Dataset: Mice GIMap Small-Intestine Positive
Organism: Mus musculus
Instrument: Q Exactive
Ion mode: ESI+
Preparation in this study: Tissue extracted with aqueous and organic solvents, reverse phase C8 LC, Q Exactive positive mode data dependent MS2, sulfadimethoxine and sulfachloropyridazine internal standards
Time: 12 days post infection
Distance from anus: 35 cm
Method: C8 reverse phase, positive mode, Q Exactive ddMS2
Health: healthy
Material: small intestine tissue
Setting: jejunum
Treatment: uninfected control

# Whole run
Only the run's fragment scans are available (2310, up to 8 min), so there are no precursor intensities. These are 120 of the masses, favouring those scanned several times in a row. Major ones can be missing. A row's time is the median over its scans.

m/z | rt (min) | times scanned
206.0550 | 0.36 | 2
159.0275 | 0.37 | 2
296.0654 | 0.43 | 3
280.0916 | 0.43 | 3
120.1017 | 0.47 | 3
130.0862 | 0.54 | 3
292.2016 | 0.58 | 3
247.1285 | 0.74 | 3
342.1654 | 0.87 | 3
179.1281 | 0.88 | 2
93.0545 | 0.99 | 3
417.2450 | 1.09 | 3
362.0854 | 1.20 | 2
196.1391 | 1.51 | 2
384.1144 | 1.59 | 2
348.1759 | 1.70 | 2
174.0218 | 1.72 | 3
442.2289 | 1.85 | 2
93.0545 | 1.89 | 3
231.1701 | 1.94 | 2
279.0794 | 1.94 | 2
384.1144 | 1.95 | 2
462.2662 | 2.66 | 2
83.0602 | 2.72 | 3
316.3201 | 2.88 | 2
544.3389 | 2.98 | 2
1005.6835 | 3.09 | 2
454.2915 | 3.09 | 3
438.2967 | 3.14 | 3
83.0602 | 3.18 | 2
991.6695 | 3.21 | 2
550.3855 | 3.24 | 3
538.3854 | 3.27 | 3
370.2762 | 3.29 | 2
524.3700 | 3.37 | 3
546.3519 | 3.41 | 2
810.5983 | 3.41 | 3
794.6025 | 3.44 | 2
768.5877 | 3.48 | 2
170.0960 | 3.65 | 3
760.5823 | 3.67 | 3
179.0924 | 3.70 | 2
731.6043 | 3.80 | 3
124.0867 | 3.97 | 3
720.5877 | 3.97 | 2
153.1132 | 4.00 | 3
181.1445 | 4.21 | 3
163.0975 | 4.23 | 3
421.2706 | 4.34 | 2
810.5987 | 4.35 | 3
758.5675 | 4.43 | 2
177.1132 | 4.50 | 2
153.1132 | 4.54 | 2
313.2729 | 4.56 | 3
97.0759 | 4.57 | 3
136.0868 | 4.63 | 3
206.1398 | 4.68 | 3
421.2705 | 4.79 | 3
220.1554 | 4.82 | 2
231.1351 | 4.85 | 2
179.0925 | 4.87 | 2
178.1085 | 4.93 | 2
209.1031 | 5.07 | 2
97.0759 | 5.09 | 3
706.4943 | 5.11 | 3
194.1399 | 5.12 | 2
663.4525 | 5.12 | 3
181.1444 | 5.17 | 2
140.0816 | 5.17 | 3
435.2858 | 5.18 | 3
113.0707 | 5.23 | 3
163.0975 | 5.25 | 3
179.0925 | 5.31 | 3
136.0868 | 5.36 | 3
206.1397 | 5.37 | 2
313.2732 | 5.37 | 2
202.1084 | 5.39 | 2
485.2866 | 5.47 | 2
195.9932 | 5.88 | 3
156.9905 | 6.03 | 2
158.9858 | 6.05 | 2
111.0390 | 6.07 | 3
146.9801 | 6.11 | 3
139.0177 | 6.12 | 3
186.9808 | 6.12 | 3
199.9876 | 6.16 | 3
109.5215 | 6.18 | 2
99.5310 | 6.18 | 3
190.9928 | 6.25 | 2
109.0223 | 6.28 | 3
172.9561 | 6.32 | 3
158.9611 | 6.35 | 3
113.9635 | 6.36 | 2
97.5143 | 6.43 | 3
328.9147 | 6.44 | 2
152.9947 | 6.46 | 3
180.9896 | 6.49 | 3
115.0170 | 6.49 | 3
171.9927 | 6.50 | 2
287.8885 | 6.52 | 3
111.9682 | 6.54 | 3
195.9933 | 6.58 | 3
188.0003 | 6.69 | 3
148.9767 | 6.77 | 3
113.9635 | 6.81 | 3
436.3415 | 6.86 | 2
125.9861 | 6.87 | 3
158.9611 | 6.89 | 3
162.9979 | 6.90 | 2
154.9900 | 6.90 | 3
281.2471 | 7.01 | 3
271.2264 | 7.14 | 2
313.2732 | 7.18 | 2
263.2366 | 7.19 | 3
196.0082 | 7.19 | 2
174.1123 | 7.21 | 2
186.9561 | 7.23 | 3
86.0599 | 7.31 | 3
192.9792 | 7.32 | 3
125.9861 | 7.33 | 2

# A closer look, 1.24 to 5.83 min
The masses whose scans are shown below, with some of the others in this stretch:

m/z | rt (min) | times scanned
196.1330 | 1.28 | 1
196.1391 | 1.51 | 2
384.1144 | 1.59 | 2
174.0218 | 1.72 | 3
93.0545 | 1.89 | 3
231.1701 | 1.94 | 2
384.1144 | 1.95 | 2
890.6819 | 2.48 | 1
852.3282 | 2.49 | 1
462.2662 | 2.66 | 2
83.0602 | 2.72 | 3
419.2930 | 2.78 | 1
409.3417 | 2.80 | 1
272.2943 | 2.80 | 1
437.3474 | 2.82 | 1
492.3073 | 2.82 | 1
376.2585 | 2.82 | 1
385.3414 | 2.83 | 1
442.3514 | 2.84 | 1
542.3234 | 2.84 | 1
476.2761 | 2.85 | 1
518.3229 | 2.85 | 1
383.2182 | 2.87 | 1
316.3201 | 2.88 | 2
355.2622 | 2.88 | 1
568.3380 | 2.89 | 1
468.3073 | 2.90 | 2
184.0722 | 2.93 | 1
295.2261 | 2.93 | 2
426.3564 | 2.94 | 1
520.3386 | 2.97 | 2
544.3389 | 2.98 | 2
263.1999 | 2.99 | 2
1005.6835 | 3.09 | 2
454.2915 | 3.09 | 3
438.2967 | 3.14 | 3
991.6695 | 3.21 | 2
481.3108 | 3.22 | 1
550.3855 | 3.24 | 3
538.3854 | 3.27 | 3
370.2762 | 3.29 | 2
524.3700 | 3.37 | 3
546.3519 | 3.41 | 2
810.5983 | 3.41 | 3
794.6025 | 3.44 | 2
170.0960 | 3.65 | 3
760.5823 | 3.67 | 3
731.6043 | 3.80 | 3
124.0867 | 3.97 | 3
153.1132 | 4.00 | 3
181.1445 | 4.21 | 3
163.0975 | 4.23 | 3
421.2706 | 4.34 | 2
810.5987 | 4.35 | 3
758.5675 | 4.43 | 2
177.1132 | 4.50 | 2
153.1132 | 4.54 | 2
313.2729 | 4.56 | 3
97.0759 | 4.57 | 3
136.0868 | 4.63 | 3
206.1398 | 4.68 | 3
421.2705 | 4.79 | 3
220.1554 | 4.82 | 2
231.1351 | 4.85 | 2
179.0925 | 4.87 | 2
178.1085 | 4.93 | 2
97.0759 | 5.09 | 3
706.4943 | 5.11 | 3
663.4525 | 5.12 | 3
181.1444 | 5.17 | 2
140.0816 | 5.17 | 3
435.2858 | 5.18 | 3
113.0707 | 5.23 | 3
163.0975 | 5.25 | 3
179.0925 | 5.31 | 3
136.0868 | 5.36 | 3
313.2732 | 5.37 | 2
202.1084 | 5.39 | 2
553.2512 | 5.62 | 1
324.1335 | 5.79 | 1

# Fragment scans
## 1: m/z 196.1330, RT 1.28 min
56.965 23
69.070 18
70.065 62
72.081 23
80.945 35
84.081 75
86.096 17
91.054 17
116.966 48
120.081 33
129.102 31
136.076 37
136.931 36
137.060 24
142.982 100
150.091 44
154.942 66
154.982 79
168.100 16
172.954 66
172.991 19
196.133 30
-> Ion formula C11H18NO2+; adduct and structure open. This ion alone may not settle the call.

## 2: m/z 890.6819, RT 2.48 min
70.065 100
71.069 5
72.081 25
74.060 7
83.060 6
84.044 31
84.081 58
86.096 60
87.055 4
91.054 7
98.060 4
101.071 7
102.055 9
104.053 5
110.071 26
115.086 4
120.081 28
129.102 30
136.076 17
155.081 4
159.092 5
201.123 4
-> Small ions: 136.076 C8H10NO+, 129.102 C6H13N2O+, 120.081 C8H10N+, 110.071 C5H8N3+, 102.055 C4H8NO2+, 101.071 C4H9N2O+, 91.054 C7H7+, 86.096 C5H12N+, 84.081 C5H10N+, 84.044 C4H6NO+, 83.060 C4H7N2+, 74.060 C3H8NO+, 72.081 C4H10N+, 70.065 C4H8N+.

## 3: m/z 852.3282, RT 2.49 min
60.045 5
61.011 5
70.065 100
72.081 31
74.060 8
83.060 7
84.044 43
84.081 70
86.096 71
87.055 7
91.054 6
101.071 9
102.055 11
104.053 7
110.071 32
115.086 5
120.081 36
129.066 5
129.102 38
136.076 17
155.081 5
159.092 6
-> Small ions: 159.092 C10H11N2+, 136.076 C8H10NO+, 129.102 C6H13N2O+, 129.066 C5H9N2O2+, 120.081 C8H10N+, 115.086 C5H11N2O+, 110.071 C5H8N3+, 102.055 C4H8NO2+, 101.071 C4H9N2O+, 91.054 C7H7+, 87.055 C3H7N2O+, 86.096 C5H12N+, 84.081 C5H10N+, 84.044 C4H6NO+, 83.060 C4H7N2+, 74.060 C3H8NO+, 72.081 C4H10N+, 70.065 C4H8N+.

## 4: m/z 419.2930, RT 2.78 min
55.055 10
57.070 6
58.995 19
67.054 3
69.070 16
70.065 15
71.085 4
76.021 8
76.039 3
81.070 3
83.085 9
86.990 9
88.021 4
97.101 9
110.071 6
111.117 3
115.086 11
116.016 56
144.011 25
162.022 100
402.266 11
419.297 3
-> Neutral losses: NH3 to 402.266. Formula candidates: C21H43N2O4S+, score 0.86. If right, neutral C21H42N2O4S, [M+H]+. Under C21H43N2O4S+: peaks explained: 402.266 C21H40NO4S+, 162.022 C5H8NO3S+, 144.011 C5H6NO2S+, 116.016 C4H6NOS+, 115.086 C5H11N2O+, 97.101 C7H13+, 86.990 C3H3OS+, 83.085 C6H11+, 76.021 C2H6NS+, 70.065 C4H8N+, 69.070 C5H9+, 58.995 C2H3S+, 57.070 C4H9+, 55.055 C4H7+.

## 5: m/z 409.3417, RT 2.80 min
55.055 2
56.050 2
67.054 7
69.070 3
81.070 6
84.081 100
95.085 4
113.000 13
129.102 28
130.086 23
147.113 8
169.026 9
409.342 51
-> C24H45N2O3+; most likely C24H44N2O3 as [M+H]+. No structure assigned. Estimated probability 0.96. Likely class: Carboxylic acids and derivatives.
Fragment ions:
- 409.342: precursor
- 147.113: C6H15N2O2+
- 130.086: C6H12NO2+
- 129.102: C6H13N2O+
- 95.085: C7H11+
- 84.081: C5H10N+
- 81.070: C6H9+
- 67.054: C5H7+

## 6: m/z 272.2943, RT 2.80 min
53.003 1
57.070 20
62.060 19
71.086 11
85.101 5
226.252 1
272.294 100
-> Ion formula C17H38NO+; adduct and structure open. Estimated probability 1.00.
Fragment ions:
- 272.294: precursor
- 226.252: C15H32N+ (C2H6O lost)
- 85.101: C6H13+ (C11H25NO lost)
- 71.086: C5H11+
- 62.060: C2H8NO+
- 57.070: C4H9+

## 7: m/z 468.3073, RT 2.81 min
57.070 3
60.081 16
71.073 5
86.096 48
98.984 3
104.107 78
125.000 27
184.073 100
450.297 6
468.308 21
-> lysophosphatidylcholine; LPC 14:0; C22H46NO7P; [M+H]+.
Fragment ions:
- 468.308: precursor
- 450.297: C22H45NO6P+ (H2O lost)
- 184.073: C5H15NO4P+
- 125.000: C2H6O4P+
- 104.107: C5H14NO+
- 86.096: C5H12N+
- 60.081: C3H10N+

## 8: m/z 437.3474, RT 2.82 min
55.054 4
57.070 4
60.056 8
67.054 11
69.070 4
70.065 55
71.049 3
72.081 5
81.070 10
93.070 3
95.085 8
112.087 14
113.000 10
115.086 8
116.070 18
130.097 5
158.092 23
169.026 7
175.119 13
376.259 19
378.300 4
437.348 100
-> C24H45N4O3+; most likely C24H44N4O3 as [M+H]+. No structure assigned. Estimated probability 0.96. Likely class: Carboxylic acids and derivatives.
Fragment ions:
- 437.348: precursor
- 378.300: C23H40NO3+ (CH5N3 lost)
- 175.119: C6H15N4O2+
- 158.092: C6H12N3O2+
- 130.097: C5H12N3O+
- 116.070: C5H10NO2+
- 115.086: C5H11N2O+
- 112.087: C5H10N3+
- 95.085: C7H11+
- 93.070: C7H9+
- 81.070: C6H9+
- 72.081: C4H10N+
- 71.049: C4H7O+
- 70.065: C4H8N+
- 69.070: C5H9+
- 67.054: C5H7+
- 57.070: C4H9+
- 55.054: C4H7+

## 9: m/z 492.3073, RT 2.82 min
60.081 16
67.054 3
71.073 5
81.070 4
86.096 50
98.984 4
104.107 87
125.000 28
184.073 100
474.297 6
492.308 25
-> LPC 16:2, C24H46NO7P, [M+H]+; lysophosphatidylcholine by its class-specific fragments.
Fragment ions:
- 492.308: precursor
- 474.297: C24H45NO6P+ (H2O lost)
- 184.073: C5H15NO4P+
- 125.000: C2H6O4P+
- 104.107: C5H14NO+
- 86.096: C5H12N+
- 60.081: C3H10N+

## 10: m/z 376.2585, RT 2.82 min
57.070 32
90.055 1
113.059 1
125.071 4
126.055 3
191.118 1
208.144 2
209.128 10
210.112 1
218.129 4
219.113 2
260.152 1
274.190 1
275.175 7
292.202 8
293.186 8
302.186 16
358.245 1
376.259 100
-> Ion formula C21H34N3O3+; adduct and structure open. Estimated probability 0.97.
Fragment ions:
- 376.259: precursor
- 302.186: C17H24N3O2+ (C4H10O lost)
- 293.186: C16H25N2O3+ (C5H9N lost)
- 292.202: C16H26N3O2+ (C5H8O lost)
- 275.175: C16H23N2O2+ (C5H11NO lost)
- 219.113: C12H15N2O2+ (C9H19NO lost)
- 218.129: C12H16N3O+ (C9H18O2 lost)
- 209.128: C11H17N2O2+ (C10H17NO lost)
- 208.144: C11H18N3O+ (C10H16O2 lost)
- 126.055: C6H8NO2+
- 125.071: C6H9N2O+
- 57.070: C4H9+

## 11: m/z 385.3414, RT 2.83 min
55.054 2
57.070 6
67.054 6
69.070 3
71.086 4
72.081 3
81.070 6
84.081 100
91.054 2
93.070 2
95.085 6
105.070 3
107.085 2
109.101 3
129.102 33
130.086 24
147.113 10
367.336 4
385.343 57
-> Level 2: Lys-C16:0 | C22H44N2O3 | [M+H]+ | CCCCCCCCCCCCCCCC(=O)NC(CCCCN)C(=O)O Could also be CCCCCCCCCCCCCCCC(=O)NCCCCC(N)C(=O)O.
Fragment ions:
- 385.343: precursor
- 147.113: C6H15N2O2+
- 130.086: C6H12NO2+
- 129.102: C6H13N2O+
- 109.101: C8H13+
- 95.085: C7H11+
- 84.081: C5H10N+
- 81.070: C6H9+
- 71.086: C5H11+
- 69.070: C5H9+
- 67.054: C5H7+
- 57.070: C4H9+

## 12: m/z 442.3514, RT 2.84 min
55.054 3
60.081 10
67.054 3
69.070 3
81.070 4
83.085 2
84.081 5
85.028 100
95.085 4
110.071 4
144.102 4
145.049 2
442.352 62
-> acylcarnitine; CAR 18:1;O; C25H47NO5; [M+H]+.
Fragment ions:
- 442.352: precursor
- 95.085: C7H11+
- 85.028: C4H5O2+
- 84.081: C5H10N+
- 81.070: C6H9+
- 60.081: C3H10N+

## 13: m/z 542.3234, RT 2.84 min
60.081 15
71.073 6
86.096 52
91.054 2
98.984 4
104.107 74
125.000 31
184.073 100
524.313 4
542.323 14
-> Lipid: LPC 20:5 (C28H48NO7P, [M+H]+).
Fragment ions:
- 542.323: precursor
- 184.073: C5H15NO4P+
- 125.000: C2H6O4P+
- 104.107: C5H14NO+
- 86.096: C5H12N+
- 60.081: C3H10N+

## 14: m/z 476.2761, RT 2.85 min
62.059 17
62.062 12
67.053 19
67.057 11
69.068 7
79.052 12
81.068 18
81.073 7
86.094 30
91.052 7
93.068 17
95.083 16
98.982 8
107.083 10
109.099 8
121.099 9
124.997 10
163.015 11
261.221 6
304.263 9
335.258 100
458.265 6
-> [M+H]+ of LPE 18:3, C23H42NO7P (rule-based lipid annotation).
Fragment ions:
- 458.265: C23H41NO6P+ (H2O lost)
- 335.258: C21H35O3+ (C2H8NO4P lost)
- 304.263: C20H34NO+ (C3H9O6P lost)
- 261.221: C18H29O+
- 163.015: C5H8O4P+

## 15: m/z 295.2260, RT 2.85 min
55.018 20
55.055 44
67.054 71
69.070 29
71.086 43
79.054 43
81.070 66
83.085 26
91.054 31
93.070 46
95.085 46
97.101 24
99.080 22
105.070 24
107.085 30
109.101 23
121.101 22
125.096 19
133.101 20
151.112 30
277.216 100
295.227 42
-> Ion formula C18H31O3+; adduct and structure open. Estimated probability 1.00.
Fragment ions:
- 295.227: precursor
- 277.216: C18H29O2+ (H2O lost)
- 151.112: C10H15O+ (C8H16O2 lost)
- 133.101: C10H13+ (C8H18O3 lost)
- 125.096: C8H13O+ (C10H18O2 lost)
- 121.101: C9H13+ (C9H18O3 lost)
- 109.101: C8H13+ (C10H18O3 lost)
- 107.085: C8H11+ (C10H20O3 lost)
- 105.070: C8H9+ (C10H22O3 lost)
- 99.080: C6H11O+ (C12H20O2 lost)
- 97.101: C7H13+ (C11H18O3 lost)
- 95.085: C7H11+
- 93.070: C7H9+
- 91.054: C7H7+
- 83.085: C6H11+
- 81.070: C6H9+
- 79.054: C6H7+
- 71.086: C5H11+
- 69.070: C5H9+
- 67.054: C5H7+
- 55.055: C4H7+
- 55.018: C3H3O+

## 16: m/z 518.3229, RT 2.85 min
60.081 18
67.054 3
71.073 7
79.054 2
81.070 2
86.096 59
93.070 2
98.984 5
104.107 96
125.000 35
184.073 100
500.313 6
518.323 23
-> Ion formula C24H50NNaO7P+; adduct and structure open. Estimated probability 0.96. Likely class: Glycerophospholipids. This ion alone may not settle the call.
Fragment ions:
- 518.323: precursor
- 104.107: C5H14NO+
- 86.096: C5H12N+
- 60.081: C3H10N+

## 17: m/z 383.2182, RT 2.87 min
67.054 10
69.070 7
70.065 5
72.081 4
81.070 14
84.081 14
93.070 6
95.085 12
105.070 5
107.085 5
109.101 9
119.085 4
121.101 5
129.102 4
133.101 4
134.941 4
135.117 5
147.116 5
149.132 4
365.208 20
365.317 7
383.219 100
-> Neutral losses: H2O to 365.208. Small ions: 149.132 C11H17+, 147.116 C11H15+, 135.117 C10H15+, 133.101 C10H13+, 121.101 C9H13+, 119.085 C9H11+, 109.101 C8H13+, 107.085 C8H11+, 105.070 C8H9+, 95.085 C7H11+, 93.070 C7H9+, 84.081 C5H10N+, 81.070 C6H9+, 72.081 C4H10N+, 70.065 C4H8N+, 69.070 C5H9+, 67.054 C5H7+. Formula candidates: C19H31N2O6+, score 0.50.

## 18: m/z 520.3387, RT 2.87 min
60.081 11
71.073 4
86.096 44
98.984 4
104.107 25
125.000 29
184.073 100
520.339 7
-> [M+H]+ of LPC 18:2, C26H50NO7P (rule-based lipid annotation). The chain is known only by its carbons and double bonds.
Fragment ions:
- 520.339: precursor
- 184.073: C5H15NO4P+
- 125.000: C2H6O4P+
- 104.107: C5H14NO+
- 86.096: C5H12N+
- 60.081: C3H10N+

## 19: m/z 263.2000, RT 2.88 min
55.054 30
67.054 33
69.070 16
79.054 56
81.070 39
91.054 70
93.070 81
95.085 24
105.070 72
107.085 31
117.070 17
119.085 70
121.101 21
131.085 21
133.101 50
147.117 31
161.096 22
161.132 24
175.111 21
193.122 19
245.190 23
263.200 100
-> Ion formula C17H27O2+; adduct and structure open. Estimated probability 1.00.
Fragment ions:
- 263.200: precursor
- 245.190: C17H25O+ (H2O lost)
- 193.122: C12H17O2+ (C5H10 lost)
- 175.111: C12H15O+ (C5H12O lost)
- 161.132: C12H17+ (C5H10O2 lost)
- 161.096: C11H13O+ (C6H14O lost)
- 147.117: C11H15+ (C6H12O2 lost)
- 133.101: C10H13+ (C7H14O2 lost)
- 131.085: C10H11+ (C7H16O2 lost)
- 121.101: C9H13+ (C8H14O2 lost)
- 119.085: C9H11+ (C8H16O2 lost)
- 117.070: C9H9+ (C8H18O2 lost)
- 107.085: C8H11+ (C9H16O2 lost)
- 105.070: C8H9+ (C9H18O2 lost)
- 95.085: C7H11+ (C10H16O2 lost)
- 93.070: C7H9+ (C10H18O2 lost)
- 91.054: C7H7+ (C10H20O2 lost)
- 81.070: C6H9+ (C11H18O2 lost)
- 79.054: C6H7+ (C11H20O2 lost)
- 69.070: C5H9+ (C12H18O2 lost)
- 67.054: C5H7+ (C12H20O2 lost)
- 55.054: C4H7+

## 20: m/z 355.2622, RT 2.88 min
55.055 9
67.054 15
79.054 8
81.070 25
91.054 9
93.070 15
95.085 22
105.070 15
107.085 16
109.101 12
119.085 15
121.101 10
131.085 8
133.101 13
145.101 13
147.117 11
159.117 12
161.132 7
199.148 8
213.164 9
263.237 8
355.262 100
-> Ion formula C24H35O2+; adduct and structure open. Estimated probability 1.00.
Fragment ions:
- 355.262: precursor
- 263.237: C18H31O+ (C6H4O lost)
- 213.164: C16H21+ (C8H14O2 lost)
- 199.148: C15H19+ (C9H16O2 lost)
- 161.132: C12H17+ (C12H18O2 lost)
- 159.117: C12H15+ (C12H20O2 lost)
- 147.117: C11H15+
- 145.101: C11H13+
- 133.101: C10H13+
- 131.085: C10H11+
- 121.101: C9H13+
- 119.085: C9H11+
- 109.101: C8H13+
- 107.085: C8H11+
- 105.070: C8H9+
- 95.085: C7H11+
- 93.070: C7H9+
- 91.054: C7H7+
- 81.070: C6H9+
- 79.054: C6H7+
- 67.054: C5H7+
- 55.055: C4H7+

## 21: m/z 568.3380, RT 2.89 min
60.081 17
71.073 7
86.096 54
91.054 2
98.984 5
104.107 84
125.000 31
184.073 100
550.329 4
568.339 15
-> Level 3: LPC 22:6 | C30H50NO7P | [M+H]+.
Fragment ions:
- 568.339: precursor
- 550.329: C30H49NO6P+ (H2O lost)
- 184.073: C5H15NO4P+
- 125.000: C2H6O4P+
- 104.107: C5H14NO+
- 98.984: H4O4P+
- 86.096: C5H12N+
- 60.081: C3H10N+

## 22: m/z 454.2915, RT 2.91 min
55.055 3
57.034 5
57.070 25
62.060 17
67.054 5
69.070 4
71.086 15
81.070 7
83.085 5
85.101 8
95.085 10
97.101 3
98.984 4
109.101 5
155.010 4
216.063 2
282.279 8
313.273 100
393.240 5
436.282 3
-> Level 3: LPE 16:0 | C21H44NO7P | [M+H]+. The spectrum gives chain length, not branching or attachment site.
Fragment ions:
- 393.240: C19H38O6P+ (C2H7NO lost)
- 313.273: C19H37O3+ (C2H8NO4P lost)
- 282.279: C18H36NO+ (C3H9O6P lost)
- 155.010: C3H8O5P+
- 109.101: C8H13+
- 98.984: H4O4P+
- 95.085: C7H11+
- 85.101: C6H13+
- 83.085: C6H11+
- 81.070: C6H9+
- 71.086: C5H11+
- 69.070: C5H9+
- 67.054: C5H7+
- 62.060: C2H8NO+
- 57.070: C4H9+
- 57.034: C3H5O+

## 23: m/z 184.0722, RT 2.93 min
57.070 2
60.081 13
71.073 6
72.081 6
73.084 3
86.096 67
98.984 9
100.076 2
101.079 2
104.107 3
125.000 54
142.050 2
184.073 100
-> Ion formula C5H15NO4P+; adduct and structure open. Possibly formed in the source. Estimated probability 1.00.
Fragment ions:
- 184.073: precursor
- 125.000: C2H6O4P+ (C3H9N lost)
- 104.107: C5H14NO+ (HPO3 lost)
- 98.984: H4O4P+ (C5H11N lost)
- 86.096: C5H12N+ (H3PO4 lost)
- 72.081: C4H10N+ (CH5O4P lost)
- 60.081: C3H10N+ (C2H5O4P lost)

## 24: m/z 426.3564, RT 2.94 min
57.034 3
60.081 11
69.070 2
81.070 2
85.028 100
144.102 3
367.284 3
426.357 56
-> Ion formula C25H48NO4+; adduct and structure open. Estimated probability 1.00.
Fragment ions:
- 426.357: precursor
- 85.028: C4H5O2+
- 60.081: C3H10N+

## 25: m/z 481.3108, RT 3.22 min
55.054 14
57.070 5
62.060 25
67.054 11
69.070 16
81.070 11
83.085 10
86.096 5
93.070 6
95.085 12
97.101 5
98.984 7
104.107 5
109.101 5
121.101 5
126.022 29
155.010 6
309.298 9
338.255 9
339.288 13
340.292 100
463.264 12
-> C23H47NO7P+; most likely C23H46NO7P as [M+H]+. No structure assigned. The selected precursor is its M+1 isotope peak. Estimated probability 0.86.

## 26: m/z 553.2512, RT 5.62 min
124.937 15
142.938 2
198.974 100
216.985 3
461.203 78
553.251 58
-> Formula candidates: C28H38N2NaO8+, score 0.22.

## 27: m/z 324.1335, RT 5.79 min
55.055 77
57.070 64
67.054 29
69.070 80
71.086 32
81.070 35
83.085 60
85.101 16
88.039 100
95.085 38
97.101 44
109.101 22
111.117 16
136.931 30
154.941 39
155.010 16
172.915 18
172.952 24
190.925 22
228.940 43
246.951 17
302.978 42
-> Formula candidates: C18H18N3O3+, score 0.55. If right, neutral C18H17N3O3, [M+H]+. Under C18H18N3O3+: peaks explained: 109.101 C8H13+, 95.085 C7H11+, 88.039 C3H6NO2+, 83.085 C6H11+, 81.070 C6H9+, 71.086 C5H11+, 69.070 C5H9+, 67.054 C5H7+, 57.070 C4H9+, 55.055 C4H7+.

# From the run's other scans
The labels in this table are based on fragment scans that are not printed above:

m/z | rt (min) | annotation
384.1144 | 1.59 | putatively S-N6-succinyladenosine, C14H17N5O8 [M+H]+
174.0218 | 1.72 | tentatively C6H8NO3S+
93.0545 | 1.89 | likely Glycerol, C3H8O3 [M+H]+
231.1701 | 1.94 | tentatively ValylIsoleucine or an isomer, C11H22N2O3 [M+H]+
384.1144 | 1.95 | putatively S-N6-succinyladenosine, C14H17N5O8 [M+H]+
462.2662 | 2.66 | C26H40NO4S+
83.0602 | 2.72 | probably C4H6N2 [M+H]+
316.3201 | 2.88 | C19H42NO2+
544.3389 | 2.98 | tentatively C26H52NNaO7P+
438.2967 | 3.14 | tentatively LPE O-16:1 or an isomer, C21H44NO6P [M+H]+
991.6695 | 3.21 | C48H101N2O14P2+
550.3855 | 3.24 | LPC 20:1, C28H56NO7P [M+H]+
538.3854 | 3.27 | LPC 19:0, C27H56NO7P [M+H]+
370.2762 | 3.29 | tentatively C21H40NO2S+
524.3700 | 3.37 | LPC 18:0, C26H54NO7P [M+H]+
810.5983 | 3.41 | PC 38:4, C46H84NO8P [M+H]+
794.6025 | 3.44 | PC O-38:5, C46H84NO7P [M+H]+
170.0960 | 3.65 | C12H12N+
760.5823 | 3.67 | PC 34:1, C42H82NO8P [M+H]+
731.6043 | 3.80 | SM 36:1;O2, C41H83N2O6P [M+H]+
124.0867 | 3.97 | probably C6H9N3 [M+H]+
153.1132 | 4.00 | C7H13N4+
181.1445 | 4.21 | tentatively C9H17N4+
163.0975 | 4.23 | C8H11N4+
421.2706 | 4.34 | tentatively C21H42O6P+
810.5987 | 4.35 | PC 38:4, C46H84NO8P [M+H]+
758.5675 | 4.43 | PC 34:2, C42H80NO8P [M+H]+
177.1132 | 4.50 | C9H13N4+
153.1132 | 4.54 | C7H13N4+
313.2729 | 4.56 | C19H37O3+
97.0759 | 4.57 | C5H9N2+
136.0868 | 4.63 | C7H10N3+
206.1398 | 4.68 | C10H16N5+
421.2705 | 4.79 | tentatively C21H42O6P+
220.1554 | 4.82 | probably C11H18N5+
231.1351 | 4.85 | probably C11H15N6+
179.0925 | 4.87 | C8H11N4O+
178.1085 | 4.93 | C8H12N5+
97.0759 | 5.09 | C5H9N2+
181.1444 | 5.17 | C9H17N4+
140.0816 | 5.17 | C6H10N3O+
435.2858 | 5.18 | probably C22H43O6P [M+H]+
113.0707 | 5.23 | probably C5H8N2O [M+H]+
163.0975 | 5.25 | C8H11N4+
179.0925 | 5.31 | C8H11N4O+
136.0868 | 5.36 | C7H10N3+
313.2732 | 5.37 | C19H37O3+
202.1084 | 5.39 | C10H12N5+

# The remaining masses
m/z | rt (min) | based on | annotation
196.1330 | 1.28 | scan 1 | probably C11H18NO2+
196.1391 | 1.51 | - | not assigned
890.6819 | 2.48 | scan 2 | not assigned
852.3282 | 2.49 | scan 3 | not assigned
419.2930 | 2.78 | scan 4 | not assigned
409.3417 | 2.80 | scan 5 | probably C24H44N2O3 [M+H]+
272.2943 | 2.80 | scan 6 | C17H38NO+
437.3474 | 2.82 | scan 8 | probably C24H44N4O3 [M+H]+
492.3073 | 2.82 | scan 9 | LPC 16:2, C24H46NO7P [M+H]+
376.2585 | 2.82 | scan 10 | C21H34N3O3+
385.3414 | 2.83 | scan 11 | putatively Lys-C16:0 or an isomer, C22H44N2O3 [M+H]+
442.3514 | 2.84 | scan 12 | CAR 18:1;O, C25H47NO5 [M+H]+
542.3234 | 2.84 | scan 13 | LPC 20:5, C28H48NO7P [M+H]+
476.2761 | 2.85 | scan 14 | LPE 18:3, C23H42NO7P [M+H]+
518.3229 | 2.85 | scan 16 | probably C24H50NNaO7P+
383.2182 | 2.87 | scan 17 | not assigned
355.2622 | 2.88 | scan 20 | C24H35O2+
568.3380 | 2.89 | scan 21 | LPC 22:6, C30H50NO7P [M+H]+
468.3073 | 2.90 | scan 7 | LPC 14:0, C22H46NO7P [M+H]+
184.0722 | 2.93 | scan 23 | C5H15NO4P+
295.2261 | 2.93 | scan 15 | C18H31O3+
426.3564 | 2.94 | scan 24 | C25H48NO4+
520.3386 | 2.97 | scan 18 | LPC 18:2, C26H50NO7P [M+H]+
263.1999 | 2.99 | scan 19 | C17H27O2+
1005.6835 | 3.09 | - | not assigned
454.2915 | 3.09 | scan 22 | LPE 16:0, C21H44NO7P [M+H]+
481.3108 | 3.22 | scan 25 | perhaps an isotope peak of C23H47NO7P+
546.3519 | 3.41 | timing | probably [M+Na]+ of the molecule that gives 524.3700 (LPC 18:0)
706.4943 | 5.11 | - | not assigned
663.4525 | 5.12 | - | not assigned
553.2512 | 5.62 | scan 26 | not assigned
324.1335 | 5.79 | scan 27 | not assigned

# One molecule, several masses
- At 3.37 min, 2 masses probably come from one molecule, LPC 18:0 (C26H54NO7P): 524.3700 [M+H]+ and 546.3519 [M+Na]+.